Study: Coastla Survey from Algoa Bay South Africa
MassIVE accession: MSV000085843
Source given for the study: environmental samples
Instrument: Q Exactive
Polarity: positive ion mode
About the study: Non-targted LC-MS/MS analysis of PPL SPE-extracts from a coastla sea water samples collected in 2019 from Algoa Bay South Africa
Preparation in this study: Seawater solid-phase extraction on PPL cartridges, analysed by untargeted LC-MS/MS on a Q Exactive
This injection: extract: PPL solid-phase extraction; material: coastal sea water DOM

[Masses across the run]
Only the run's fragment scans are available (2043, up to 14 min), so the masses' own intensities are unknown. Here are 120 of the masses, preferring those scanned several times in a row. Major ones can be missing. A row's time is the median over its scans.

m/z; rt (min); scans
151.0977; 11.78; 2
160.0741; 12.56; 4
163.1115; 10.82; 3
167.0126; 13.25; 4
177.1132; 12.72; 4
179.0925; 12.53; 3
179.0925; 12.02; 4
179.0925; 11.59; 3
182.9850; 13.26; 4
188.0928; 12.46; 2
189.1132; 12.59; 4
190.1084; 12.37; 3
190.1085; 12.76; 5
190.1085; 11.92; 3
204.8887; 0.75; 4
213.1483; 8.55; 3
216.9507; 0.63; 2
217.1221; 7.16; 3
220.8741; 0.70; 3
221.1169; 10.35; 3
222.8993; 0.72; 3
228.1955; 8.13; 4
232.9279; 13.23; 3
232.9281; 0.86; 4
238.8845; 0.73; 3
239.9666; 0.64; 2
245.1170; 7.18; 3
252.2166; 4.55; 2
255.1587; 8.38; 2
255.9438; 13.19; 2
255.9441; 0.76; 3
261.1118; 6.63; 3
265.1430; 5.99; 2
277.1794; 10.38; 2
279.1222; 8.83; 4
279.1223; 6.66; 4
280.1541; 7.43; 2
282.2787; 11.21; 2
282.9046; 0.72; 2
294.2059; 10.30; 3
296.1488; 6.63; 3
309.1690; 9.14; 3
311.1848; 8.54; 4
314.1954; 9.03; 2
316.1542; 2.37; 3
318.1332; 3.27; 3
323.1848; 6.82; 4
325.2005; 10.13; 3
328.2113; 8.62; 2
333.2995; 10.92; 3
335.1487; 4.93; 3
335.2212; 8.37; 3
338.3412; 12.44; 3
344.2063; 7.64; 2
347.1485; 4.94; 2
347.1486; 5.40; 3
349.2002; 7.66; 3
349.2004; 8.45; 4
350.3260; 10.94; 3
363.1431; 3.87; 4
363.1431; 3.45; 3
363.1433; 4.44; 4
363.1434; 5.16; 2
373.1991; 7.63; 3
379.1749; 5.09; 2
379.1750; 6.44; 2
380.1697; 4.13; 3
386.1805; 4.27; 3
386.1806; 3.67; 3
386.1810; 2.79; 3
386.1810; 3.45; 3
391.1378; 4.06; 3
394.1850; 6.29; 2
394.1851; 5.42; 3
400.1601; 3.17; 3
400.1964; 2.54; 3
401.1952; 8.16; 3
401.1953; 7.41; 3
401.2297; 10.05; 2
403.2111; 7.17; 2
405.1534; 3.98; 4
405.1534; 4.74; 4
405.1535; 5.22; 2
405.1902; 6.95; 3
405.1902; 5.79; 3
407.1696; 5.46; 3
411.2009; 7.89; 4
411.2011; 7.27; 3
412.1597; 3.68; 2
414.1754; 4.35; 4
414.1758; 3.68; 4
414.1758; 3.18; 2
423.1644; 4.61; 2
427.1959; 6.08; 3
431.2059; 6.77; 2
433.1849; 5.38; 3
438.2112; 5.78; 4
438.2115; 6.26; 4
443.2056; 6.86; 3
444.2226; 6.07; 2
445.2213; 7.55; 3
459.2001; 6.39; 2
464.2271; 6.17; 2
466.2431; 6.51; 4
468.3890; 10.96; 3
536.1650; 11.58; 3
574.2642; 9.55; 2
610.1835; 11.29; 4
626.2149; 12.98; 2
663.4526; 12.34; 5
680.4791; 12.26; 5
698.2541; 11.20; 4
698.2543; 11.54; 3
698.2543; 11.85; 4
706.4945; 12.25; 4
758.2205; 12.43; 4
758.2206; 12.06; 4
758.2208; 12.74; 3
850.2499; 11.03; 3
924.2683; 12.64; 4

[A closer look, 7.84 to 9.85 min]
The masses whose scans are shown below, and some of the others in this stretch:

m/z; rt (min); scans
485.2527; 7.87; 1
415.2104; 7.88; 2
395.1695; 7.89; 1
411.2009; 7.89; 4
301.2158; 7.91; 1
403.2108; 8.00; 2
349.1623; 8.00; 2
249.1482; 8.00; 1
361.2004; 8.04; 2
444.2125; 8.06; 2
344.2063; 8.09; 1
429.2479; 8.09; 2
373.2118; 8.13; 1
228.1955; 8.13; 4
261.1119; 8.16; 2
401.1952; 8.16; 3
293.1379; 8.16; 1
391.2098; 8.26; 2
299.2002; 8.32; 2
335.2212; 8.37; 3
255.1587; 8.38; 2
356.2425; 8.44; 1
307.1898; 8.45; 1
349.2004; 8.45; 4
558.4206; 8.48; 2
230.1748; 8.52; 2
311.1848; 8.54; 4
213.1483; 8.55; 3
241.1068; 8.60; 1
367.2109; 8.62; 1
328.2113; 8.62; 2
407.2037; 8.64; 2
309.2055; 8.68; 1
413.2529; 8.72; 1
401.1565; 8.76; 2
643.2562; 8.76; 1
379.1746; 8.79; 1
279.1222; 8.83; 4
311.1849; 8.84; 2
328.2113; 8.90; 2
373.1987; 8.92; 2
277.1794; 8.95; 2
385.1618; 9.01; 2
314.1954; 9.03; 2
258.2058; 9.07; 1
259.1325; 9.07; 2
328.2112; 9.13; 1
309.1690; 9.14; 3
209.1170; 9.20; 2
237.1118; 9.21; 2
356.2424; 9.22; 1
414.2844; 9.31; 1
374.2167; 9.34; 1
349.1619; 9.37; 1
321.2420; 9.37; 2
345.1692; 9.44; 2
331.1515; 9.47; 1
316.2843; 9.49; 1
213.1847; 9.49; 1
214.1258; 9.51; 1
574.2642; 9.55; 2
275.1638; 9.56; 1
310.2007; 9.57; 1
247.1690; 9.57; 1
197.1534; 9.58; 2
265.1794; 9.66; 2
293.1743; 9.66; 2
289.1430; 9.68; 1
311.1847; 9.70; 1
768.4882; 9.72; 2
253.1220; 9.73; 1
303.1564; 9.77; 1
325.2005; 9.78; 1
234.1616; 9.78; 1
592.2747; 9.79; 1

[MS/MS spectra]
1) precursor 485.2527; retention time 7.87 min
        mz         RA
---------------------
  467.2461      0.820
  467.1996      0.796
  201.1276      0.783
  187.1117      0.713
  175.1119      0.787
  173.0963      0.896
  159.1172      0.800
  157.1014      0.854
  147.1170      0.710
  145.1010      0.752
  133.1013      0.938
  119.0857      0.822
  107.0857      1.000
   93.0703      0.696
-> The ion is C28H37O7+. (p = 0.99).
Fragment ions:
93.0703: C7H9+
107.0857: C8H11+
119.0857: C9H11+
147.1170: C11H15+
157.1014: C12H13+
159.1172: C12H15+
173.0963: C12H13O+
175.1119: C12H15O+
187.1117: C13H15O+
201.1276: C14H17O+

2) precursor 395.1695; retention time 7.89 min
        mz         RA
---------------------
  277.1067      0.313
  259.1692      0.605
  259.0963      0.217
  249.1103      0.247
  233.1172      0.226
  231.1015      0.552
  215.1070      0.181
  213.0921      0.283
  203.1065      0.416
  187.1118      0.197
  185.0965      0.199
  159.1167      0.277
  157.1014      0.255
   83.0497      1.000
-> Ion C20H27O8+, likely [M+H]+ of C20H26O8; structure open. (p = 0.96).
Fragment ions:
83.0497: C5H7O+
157.1014: C12H13+
159.1167: C12H15+
185.0965: C13H13O+
187.1118: C13H15O+
203.1065: C13H15O2+
213.0921: C14H13O2+
215.1070: C14H15O2+
231.1015: C14H15O3+
233.1172: C14H17O3+
259.0963: C15H15O4+
259.1692: C17H23O2+
277.1067: C15H17O5+

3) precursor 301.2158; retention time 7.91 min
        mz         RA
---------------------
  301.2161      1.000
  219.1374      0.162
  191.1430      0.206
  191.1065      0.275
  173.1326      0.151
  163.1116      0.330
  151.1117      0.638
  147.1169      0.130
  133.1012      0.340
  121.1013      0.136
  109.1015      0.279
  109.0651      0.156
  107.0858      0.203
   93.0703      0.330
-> The ion is C20H29O2+. (p = 1.00).
Fragment ions:
93.0703: C7H9+
107.0858: C8H11+
109.0651: C7H9O+
109.1015: C8H13+
121.1013: C9H13+
147.1169: C11H15+
151.1117: C10H15O+
163.1116: C11H15O+
173.1326: C13H17+
191.1065: C12H15O2+
191.1430: C13H19O+
301.2161: C20H29O2+ precursor

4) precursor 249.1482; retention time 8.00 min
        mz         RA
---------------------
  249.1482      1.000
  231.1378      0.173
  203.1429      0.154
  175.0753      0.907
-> Level 3: related to the [M+H]+ ion of 5-Methylmellein, Cc1ccc(O)c2c1CC(C)OC2=O, with +C4H8 (+56.0626 Da). Formula C15H20O3, [M+H]+. The link is tentative.
Fragment ions:
175.0753: C11H11O2+ loss of C4H10O
203.1429: C14H19O+ loss of CH2O2
231.1378: C15H19O2+ loss of H2O
249.1482: C15H21O3+ precursor

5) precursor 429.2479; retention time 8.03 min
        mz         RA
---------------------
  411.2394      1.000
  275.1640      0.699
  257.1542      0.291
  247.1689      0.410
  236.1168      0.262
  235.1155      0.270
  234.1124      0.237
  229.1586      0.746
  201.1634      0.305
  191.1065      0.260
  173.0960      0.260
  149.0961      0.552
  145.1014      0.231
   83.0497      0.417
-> Losses from the precursor: H2O to 411.2394. By mass alone: 173.0960 C12H13O+, 149.0961 C10H13O+, 83.0497 C5H7O+. Candidate ion formulas, none certain: C23H33N4O4+, score 0.19. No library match.

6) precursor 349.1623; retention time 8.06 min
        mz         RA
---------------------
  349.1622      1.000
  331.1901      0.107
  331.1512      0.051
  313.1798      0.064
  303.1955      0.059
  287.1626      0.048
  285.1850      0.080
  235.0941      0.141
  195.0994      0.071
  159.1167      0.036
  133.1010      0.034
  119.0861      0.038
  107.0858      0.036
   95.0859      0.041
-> Ion C17H26NaO6+, likely [M+Na]+ of C17H26O6; structure open. (p = 0.98).
Fragment ions:
95.0859: C7H11+
107.0858: C8H11+
119.0861: C9H11+
159.1167: C12H15+
195.0994: C9H16NaO3+
235.0941: C11H16NaO4+
287.1626: C16H24NaO3+ loss of CH2O3
349.1622: C17H26NaO6+ precursor

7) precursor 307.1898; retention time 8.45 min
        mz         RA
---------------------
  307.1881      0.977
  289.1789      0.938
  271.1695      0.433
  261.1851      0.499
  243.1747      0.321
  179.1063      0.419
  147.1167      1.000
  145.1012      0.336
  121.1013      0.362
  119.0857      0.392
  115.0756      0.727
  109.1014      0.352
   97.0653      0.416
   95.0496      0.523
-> Losses from the precursor: 2 H2O to 271.1695, CH2O2 to 261.1851, CH2O2 + H2O to 243.1747. By mass alone: 147.1167 C11H15+, 121.1013 C9H13+, 119.0857 C9H11+, 115.0756 C6H11O2+, 109.1014 C8H13+, 97.0653 C6H9O+, 95.0496 C6H7O+. Formula: undetermined. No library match.

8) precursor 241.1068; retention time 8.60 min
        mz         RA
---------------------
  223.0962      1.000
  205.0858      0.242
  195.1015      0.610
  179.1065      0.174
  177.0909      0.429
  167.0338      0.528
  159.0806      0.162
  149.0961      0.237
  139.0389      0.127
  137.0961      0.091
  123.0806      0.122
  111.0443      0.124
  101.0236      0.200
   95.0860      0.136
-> Ion C12H17O5+, likely [M+H]+ of C12H16O5; structure open. (p = 0.89).
Fragment ions:
95.0860: C7H11+
101.0236: C4H5O3+
111.0443: C6H7O2+
123.0806: C8H11O+
137.0961: C9H13O+
139.0389: C7H7O3+
149.0961: C10H13O+ loss of C2H4O4
159.0806: C11H11O+
167.0338: C8H7O4+ loss of C4H10O
177.0909: C11H13O2+ loss of CH2O2 + H2O
179.1065: C11H15O2+ loss of CH2O3
195.1015: C11H15O3+ loss of CH2O2
205.0858: C12H13O3+ loss of 2 H2O
223.0962: C12H15O4+ loss of H2O

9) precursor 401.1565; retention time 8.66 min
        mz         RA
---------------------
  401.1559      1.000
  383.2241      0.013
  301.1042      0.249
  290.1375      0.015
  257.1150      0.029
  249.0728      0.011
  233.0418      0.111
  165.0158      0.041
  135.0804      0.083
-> Ion C20H26NaO7+, likely [M+Na]+ of C20H26O7; structure open. (p = 0.96).
Fragment ions:
165.0158: C6H6NaO4+
233.0418: C10H10NaO5+
257.1150: C14H18NaO3+
401.1559: C20H26NaO7+ precursor

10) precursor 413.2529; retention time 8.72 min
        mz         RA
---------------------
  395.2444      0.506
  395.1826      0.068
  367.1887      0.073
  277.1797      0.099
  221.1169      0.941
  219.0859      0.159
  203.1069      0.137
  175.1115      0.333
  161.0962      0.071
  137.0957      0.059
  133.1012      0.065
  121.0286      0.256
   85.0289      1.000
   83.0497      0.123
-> Ion C22H37O7+, likely [M+H]+ of C22H36O7; structure open. (p = 0.77).
Fragment ions:
83.0497: C5H7O+
85.0289: C4H5O2+
121.0286: C7H5O2+
137.0957: C9H13O+
161.0962: C11H13O+
175.1115: C12H15O+
203.1069: C13H15O2+
219.0859: C9H15O6+
221.1169: C13H17O3+
277.1797: C17H25O3+
395.2444: C22H35O6+ loss of H2O

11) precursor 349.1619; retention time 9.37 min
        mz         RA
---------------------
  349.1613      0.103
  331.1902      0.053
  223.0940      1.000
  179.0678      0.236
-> Tentative composition C17H26NaO6+. A better scan would help confirm this. (p = 0.80).
Fragment ions:
179.0678: C8H12NaO3+
223.0940: C10H16NaO4+
349.1613: C17H26NaO6+ precursor

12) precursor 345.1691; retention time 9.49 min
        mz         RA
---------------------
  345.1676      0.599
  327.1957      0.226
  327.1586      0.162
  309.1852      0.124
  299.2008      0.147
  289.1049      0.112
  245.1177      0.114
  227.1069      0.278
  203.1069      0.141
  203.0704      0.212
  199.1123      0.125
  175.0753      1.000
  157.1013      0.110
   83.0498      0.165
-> The ion is C20H25O5+. (p = 1.00).
Fragment ions:
83.0498: C5H7O+
157.1013: C12H13+
175.0753: C11H11O2+
199.1123: C14H15O+
203.0704: C12H11O3+
203.1069: C13H15O2+
227.1069: C15H15O2+
245.1177: C15H17O3+
345.1676: C20H25O5+ precursor

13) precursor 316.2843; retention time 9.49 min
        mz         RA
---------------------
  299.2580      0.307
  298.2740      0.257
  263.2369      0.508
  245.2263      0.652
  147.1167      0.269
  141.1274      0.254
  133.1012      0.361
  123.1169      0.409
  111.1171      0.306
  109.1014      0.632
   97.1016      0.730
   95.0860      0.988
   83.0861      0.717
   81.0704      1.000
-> The ion is C18H38NO3+. (p = 1.00).
Fragment ions:
81.0704: C6H9+
83.0861: C6H11+
95.0860: C7H11+
97.1016: C7H13+
109.1014: C8H13+
111.1171: C8H15+
123.1169: C9H15+
141.1274: C9H17O+
147.1167: C11H15+
245.2263: C18H29+
263.2369: C18H31O+ loss of 2 H2O + NH3
298.2740: C18H36NO2+ loss of H2O
299.2580: C18H35O3+ loss of NH3

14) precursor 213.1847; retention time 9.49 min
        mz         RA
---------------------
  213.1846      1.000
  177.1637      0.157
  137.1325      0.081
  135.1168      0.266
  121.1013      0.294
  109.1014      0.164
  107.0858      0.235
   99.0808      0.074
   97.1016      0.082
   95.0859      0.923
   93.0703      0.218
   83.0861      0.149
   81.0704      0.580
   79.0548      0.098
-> Ion C13H25O2+, likely [M+H]+ of C13H24O2; structure open. (p = 0.89).
Fragment ions:
79.0548: C6H7+
81.0704: C6H9+
83.0861: C6H11+
93.0703: C7H9+
95.0859: C7H11+
97.1016: C7H13+
99.0808: C6H11O+
107.0858: C8H11+
109.1014: C8H13+
135.1168: C10H15+
137.1325: C10H17+ loss of C3H8O2
177.1637: C13H21+ loss of 2 H2O
213.1846: C13H25O2+ precursor

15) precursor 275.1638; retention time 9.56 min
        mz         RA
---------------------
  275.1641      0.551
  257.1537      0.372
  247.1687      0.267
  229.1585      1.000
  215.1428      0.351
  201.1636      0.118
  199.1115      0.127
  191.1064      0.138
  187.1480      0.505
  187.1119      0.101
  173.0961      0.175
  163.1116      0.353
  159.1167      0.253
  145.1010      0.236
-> The ion is C17H23O3+. (p = 1.00).
Fragment ions:
159.1167: C12H15+
163.1116: C11H15O+
173.0961: C12H13O+
187.1119: C13H15O+ loss of C4H8O2
187.1480: C14H19+ loss of C3H4O3
191.1064: C12H15O2+ loss of C5H8O
199.1115: C14H15O+ loss of C3H8O2
201.1636: C15H21+ loss of C2H2O3
215.1428: C15H19O+ loss of C2H4O2
229.1585: C16H21O+ loss of CH2O2
257.1537: C17H21O2+ loss of H2O
275.1641: C17H23O3+ precursor

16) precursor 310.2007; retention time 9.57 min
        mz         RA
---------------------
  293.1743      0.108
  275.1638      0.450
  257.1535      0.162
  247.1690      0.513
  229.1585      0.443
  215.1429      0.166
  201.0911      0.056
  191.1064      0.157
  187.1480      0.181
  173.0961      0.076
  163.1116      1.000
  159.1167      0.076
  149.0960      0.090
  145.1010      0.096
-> Ion C17H28NO4+, likely [M+NH4]+ of C17H24O4; structure open. (p = 0.99).
Fragment ions:
149.0960: C10H13O+
159.1167: C12H15+
163.1116: C11H15O+
187.1480: C14H19+
191.1064: C12H15O2+
215.1429: C15H19O+
229.1585: C16H21O+
247.1690: C16H23O2+ loss of CH5NO2
257.1535: C17H21O2+ loss of 2 H2O + NH3
275.1638: C17H23O3+ loss of H2O + NH3
Candidates for C17H24O4 [M+NH4]+, with the chance of each:
C=CCC1C(=O)OC2OC3(C)CCC4C(C)CCC1C24O3 0.10
other 0.90

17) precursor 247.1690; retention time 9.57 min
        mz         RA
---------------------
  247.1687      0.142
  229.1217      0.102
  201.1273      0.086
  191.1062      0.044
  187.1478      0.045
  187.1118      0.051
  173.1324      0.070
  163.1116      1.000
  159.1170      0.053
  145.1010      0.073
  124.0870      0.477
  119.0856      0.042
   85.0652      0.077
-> The ion is C16H23O2+. (p = 1.00).
Fragment ions:
85.0652: C5H9O+
119.0856: C9H11+
159.1170: C12H15+ loss of C4H8O2
163.1116: C11H15O+ loss of C5H8O
173.1324: C13H17+ loss of C3H6O2
187.1118: C13H15O+ loss of C3H8O
187.1478: C14H19+ loss of C2H4O2
191.1062: C12H15O2+ loss of C4H8
201.1273: C14H17O+ loss of C2H6O
247.1687: C16H23O2+ precursor

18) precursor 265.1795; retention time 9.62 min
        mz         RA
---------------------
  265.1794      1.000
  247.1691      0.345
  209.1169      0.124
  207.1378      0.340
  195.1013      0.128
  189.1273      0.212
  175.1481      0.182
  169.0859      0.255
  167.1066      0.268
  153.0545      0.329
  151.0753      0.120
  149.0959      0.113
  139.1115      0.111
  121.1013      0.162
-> The ion is C16H25O3+. (p = 0.98).
Fragment ions:
121.1013: C9H13+
139.1115: C9H15O+
149.0959: C10H13O+
151.0753: C9H11O2+
153.0545: C8H9O3+
167.1066: C10H15O2+ loss of C6H10O
169.0859: C9H13O3+ loss of C7H12
175.1481: C13H19+ loss of C3H6O3
189.1273: C13H17O+ loss of C3H8O2
195.1013: C11H15O3+ loss of C5H10
207.1378: C13H19O2+ loss of C3H6O
209.1169: C12H17O3+ loss of C4H8
247.1691: C16H23O2+ loss of H2O
265.1794: C16H25O3+ precursor

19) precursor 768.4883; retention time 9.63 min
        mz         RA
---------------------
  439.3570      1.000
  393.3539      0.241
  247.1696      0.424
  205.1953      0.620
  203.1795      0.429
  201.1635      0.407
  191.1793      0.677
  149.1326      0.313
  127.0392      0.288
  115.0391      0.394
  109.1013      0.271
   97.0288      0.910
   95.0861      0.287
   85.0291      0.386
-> Level 3: related to the [M+NH4]+ ion of Zingibroside R1, CC1(C)CCC2(C(=O)O)CCC3(C)C(=CCC4C5(C)CCC(OC6OC(C(=O)O)C(O)C(O)C6OC6OC(CO)C(O)C(O)C6O)C(C)(C)C5CCC43C)C2C1, with -CO2 (-43.9898 Da). Formula C41H66O12, [M+NH4]+. Probably a carboxyl group missing; the site is not known. The formula is firmer than the structure.
Fragment ions:
85.0291: C4H5O2+
95.0861: C7H11+
97.0288: C5H5O2+
109.1013: C8H13+
115.0391: C5H7O3+
127.0392: C6H7O3+
149.1326: C11H17+
191.1793: C14H23+
201.1635: C15H21+
203.1795: C15H23+
205.1953: C15H25+
247.1696: C16H23O2+
439.3570: C30H47O2+

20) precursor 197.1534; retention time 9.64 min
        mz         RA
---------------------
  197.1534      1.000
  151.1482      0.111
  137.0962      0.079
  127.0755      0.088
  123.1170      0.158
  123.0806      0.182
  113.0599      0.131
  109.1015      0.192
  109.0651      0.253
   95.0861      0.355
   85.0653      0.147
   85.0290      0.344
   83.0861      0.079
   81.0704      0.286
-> The ion is C12H21O2+. (p = 1.00).
Fragment ions:
81.0704: C6H9+
83.0861: C6H11+
85.0290: C4H5O2+
85.0653: C5H9O+
95.0861: C7H11+
109.0651: C7H9O+ loss of C5H12O
109.1015: C8H13+ loss of C4H8O2
113.0599: C6H9O2+ loss of C6H12
123.0806: C8H11O+ loss of C4H10O
123.1170: C9H15+ loss of C3H6O2
127.0755: C7H11O2+ loss of C5H10
137.0962: C9H13O+ loss of C3H8O
151.1482: C11H19+ loss of CH2O2
197.1534: C12H21O2+ precursor

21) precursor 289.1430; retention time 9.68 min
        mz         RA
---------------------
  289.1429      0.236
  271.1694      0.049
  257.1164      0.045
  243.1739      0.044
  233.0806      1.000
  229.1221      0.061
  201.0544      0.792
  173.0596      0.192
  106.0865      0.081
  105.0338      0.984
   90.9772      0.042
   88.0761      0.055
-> The ion is C17H21O4+. (p = 0.99).
Fragment ions:
105.0338: C7H5O+
173.0596: C11H9O2+
201.0544: C12H9O3+ loss of C5H12O
229.1221: C15H17O2+ loss of C2H4O2
233.0806: C13H13O4+ loss of C4H8
289.1429: C17H21O4+ precursor

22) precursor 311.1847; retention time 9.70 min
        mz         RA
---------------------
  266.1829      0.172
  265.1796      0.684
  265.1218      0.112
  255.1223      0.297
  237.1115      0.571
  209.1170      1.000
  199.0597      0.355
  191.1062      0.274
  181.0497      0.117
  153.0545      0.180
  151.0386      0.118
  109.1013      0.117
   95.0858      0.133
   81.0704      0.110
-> Ion C17H27O5+, likely [M+H]+ of C17H26O5; structure open. (p = 0.88).
Fragment ions:
81.0704: C6H9+
95.0858: C7H11+
109.1013: C8H13+
151.0386: C8H7O3+
153.0545: C8H9O3+
181.0497: C9H9O4+
191.1062: C12H15O2+
199.0597: C9H11O5+
209.1170: C12H17O3+
255.1223: C13H19O5+ loss of C4H8
265.1796: C16H25O3+ loss of CH2O2

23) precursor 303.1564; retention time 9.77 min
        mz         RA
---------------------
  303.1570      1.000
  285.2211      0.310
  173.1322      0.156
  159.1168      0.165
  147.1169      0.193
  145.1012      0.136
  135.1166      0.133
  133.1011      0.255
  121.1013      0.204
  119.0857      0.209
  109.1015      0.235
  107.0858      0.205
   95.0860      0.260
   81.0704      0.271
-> Ion C16H24NaO4+, likely [M+Na]+ of C16H24O4; structure open. This ion alone may not settle the call. (p = 0.86).
Fragment ions:
81.0704: C6H9+
95.0860: C7H11+
107.0858: C8H11+
109.1015: C8H13+
119.0857: C9H11+
121.1013: C9H13+
135.1166: C10H15+
147.1169: C11H15+
159.1168: C12H15+
173.1322: C13H17+
303.1570: C16H24NaO4+ precursor

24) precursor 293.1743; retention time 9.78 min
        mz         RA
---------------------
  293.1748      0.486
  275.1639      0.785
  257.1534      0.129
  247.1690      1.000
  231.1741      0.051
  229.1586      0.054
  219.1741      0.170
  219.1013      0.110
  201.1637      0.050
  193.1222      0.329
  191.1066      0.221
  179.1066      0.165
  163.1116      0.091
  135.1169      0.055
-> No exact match. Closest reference: a known compound, CC(C(=O)O)=C1CCC2(C)CCC(=O)C(C)C2C1=O ([M+H]+ 265.1434), shifted by +28.0313 (+C2H4). So [M+H]+ of C17H24O4. The scaffold is a hypothesis.
Fragment ions:
135.1169: C10H15+
163.1116: C11H15O+
179.1066: C11H15O2+
191.1066: C12H15O2+
201.1637: C15H21+ loss of C2H4O4
219.1741: C15H23O+ loss of C2H2O3
229.1586: C16H21O+ loss of CH2O2 + H2O
247.1690: C16H23O2+ loss of CH2O2
257.1534: C17H21O2+ loss of 2 H2O
275.1639: C17H23O3+ loss of H2O
293.1748: C17H25O4+ precursor

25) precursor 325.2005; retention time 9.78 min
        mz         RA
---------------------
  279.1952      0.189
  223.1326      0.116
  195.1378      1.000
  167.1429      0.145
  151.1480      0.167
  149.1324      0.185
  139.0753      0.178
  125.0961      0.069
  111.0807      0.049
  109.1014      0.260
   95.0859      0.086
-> The ion is C18H29O5+. (p = 0.99).
Fragment ions:
95.0859: C7H11+
109.1014: C8H13+
111.0807: C7H11O+
125.0961: C8H13O+
139.0753: C8H11O2+
149.1324: C11H17+
151.1480: C11H19+
167.1429: C11H19O+
195.1378: C12H19O2+
223.1326: C13H19O3+
279.1952: C17H27O3+ loss of CH2O2

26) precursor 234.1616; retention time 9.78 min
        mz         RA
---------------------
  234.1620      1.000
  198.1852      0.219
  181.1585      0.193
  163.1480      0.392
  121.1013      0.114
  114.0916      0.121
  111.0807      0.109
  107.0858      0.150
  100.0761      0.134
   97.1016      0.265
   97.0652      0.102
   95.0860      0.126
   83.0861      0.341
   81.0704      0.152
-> Tentative composition C12H25ClNO+. (p = 0.79).
Fragment ions:
81.0704: C6H9+
83.0861: C6H11+
95.0860: C7H11+
97.0652: C6H9O+
97.1016: C7H13+
100.0761: C5H10NO+
107.0858: C8H11+
111.0807: C7H11O+
114.0916: C6H12NO+
121.1013: C9H13+
198.1852: C12H24NO+ loss of HCl
234.1620: C12H25ClNO+ precursor

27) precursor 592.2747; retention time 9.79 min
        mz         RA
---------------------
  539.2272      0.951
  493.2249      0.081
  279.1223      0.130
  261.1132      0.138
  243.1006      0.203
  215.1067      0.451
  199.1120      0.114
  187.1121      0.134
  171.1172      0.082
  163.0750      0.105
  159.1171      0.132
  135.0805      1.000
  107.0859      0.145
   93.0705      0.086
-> Ion C30H42NO11+, likely [M+NH4]+ of C30H38O11; structure open. (p = 0.77).
Fragment ions:
93.0705: C7H9+
107.0859: C8H11+
159.1171: C12H15+
163.0750: C10H11O2+
171.1172: C13H15+
187.1121: C13H15O+
199.1120: C14H15O+
215.1067: C14H15O2+
261.1132: C15H17O4+
493.2249: C29H33O7+
539.2272: C30H35O9+ loss of 2 H2O + NH3

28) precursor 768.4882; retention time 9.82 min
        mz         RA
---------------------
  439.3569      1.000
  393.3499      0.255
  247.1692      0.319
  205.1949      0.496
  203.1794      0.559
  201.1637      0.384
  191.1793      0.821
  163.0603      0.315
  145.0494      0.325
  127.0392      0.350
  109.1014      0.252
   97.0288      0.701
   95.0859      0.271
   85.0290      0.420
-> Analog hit: Zingibroside R1 | CC1(C)CCC2(C(=O)O)CCC3(C)C(=CCC4C5(C)CCC(OC6OC(C(=O)O)C(O)C(O)C6OC6OC(CO)C(O)C(O)C6O)C(C)(C)C5CCC43C)C2C1 | [M+NH4]+ | delta -43.9898 | -CO2. Formula C41H66O12, [M+NH4]+. Probably a carboxyl group missing; the site is not known. Treat the relationship as a lead only.
Fragment ions:
85.0290: C4H5O2+
95.0859: C7H11+
97.0288: C5H5O2+
109.1014: C8H13+
127.0392: C6H7O3+
145.0494: C6H9O4+
163.0603: C6H11O5+
191.1793: C14H23+
201.1637: C15H21+
203.1794: C15H23+
205.1949: C15H25+
247.1692: C16H23O2+
439.3569: C30H47O2+

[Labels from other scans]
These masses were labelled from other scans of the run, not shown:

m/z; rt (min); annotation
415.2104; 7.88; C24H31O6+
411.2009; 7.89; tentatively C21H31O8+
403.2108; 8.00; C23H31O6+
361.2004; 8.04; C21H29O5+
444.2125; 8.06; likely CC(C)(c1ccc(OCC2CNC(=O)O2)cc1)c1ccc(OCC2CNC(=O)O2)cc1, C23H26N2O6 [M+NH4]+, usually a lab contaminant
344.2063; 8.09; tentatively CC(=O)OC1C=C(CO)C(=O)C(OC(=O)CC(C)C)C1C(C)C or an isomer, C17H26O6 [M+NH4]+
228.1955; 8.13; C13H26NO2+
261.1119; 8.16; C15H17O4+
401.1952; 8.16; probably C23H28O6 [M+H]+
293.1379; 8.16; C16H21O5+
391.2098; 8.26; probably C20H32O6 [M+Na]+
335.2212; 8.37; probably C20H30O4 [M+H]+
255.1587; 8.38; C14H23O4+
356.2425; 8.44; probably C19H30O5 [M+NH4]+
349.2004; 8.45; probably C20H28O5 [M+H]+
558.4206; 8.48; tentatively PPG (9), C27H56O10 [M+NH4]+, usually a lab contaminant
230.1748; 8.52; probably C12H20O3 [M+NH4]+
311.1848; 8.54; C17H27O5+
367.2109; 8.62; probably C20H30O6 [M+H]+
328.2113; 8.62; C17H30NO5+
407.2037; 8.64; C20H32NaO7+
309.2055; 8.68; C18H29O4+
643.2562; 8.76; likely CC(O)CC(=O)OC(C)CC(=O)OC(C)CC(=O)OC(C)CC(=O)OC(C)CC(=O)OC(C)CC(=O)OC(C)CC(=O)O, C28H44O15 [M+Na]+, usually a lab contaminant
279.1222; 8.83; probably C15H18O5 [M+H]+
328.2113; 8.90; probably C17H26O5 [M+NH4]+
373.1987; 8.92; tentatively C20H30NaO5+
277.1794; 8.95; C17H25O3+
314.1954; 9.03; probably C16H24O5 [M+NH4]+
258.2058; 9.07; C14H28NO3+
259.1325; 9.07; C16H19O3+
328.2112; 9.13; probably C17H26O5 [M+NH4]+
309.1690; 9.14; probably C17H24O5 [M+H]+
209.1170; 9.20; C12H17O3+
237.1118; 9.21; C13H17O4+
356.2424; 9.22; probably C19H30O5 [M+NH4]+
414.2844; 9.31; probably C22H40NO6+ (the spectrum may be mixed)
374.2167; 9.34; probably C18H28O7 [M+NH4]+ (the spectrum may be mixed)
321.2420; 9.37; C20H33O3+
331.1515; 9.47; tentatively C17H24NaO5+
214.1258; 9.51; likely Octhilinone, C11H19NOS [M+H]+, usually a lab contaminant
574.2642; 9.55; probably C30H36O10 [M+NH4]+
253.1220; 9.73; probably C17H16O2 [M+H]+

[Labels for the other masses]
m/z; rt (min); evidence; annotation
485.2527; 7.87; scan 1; C28H37O7+
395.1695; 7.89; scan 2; probably C20H26O8 [M+H]+
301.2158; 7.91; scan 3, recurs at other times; C20H29O2+ (perhaps background, or a peak's tail)
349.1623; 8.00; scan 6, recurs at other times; probably C17H26O6 [M+Na]+ (perhaps background, or a peak's tail)
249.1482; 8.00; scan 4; probably C15H20O3 [M+H]+
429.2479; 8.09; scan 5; not assigned
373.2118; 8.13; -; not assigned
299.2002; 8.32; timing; probably [M+H-2H2O]+ of the molecule that gives 335.2212 (C20H30O4)
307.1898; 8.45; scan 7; not assigned
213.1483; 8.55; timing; probably [M+H]+ of the molecule that gives 230.1748 (C12H20O3)
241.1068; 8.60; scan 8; probably C12H16O5 [M+H]+
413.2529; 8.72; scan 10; probably C22H36O7 [M+H]+
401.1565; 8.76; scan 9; probably C20H26O7 [M+Na]+
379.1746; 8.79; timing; probably [M+H]+ of the molecule that gives 401.1565 (C20H26O7)
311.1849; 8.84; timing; probably [M+H]+ of the molecule that gives 328.2113 (C17H26O5)
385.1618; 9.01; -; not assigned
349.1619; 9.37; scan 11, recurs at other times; tentatively C17H26NaO6+ (perhaps background, or a peak's tail)
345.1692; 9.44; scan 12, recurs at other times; C20H25O5+ (perhaps background, or a peak's tail)
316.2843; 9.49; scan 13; C18H38NO3+
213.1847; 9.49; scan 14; probably C13H24O2 [M+H]+
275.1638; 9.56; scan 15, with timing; probably [M+H-H2O]+ of the molecule that gives 310.2007 (C17H24O4)
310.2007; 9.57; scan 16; probably C17H24O4 [M+NH4]+
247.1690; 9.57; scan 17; C16H23O2+
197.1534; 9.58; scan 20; C12H21O2+
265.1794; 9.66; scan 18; C16H25O3+
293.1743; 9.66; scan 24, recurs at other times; probably C17H24O4 [M+H]+ (perhaps background, or a peak's tail)
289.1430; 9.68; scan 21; C17H21O4+
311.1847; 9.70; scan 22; probably C17H26O5 [M+H]+
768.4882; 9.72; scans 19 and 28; probably C41H66O12 [M+NH4]+
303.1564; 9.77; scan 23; probably C16H24O4 [M+Na]+
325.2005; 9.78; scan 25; C18H29O5+
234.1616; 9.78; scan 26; tentatively C12H25ClNO+
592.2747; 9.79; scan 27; probably C30H38O11 [M+NH4]+

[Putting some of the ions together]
- At 8.37 min, 2 masses probably come from one molecule, C20H30O4: 335.2212 [M+H]+ and 299.2002 [M+H-2H2O]+.
- At 8.52 min, 2 masses probably come from one molecule, C12H20O3: 230.1748 [M+NH4]+ and 213.1483 [M+H]+.
- At 8.76 min, 2 masses probably come from one molecule, C20H26O7: 401.1565 [M+Na]+ and 379.1746 [M+H]+.
- At 8.90 min, 2 masses probably come from one molecule, C17H26O5: 328.2113 [M+NH4]+ and 311.1849 [M+H]+.
- At 9.57 min, 2 masses probably come from one molecule, C17H24O4: 310.2007 [M+NH4]+ and 275.1638 [M+H-H2O]+.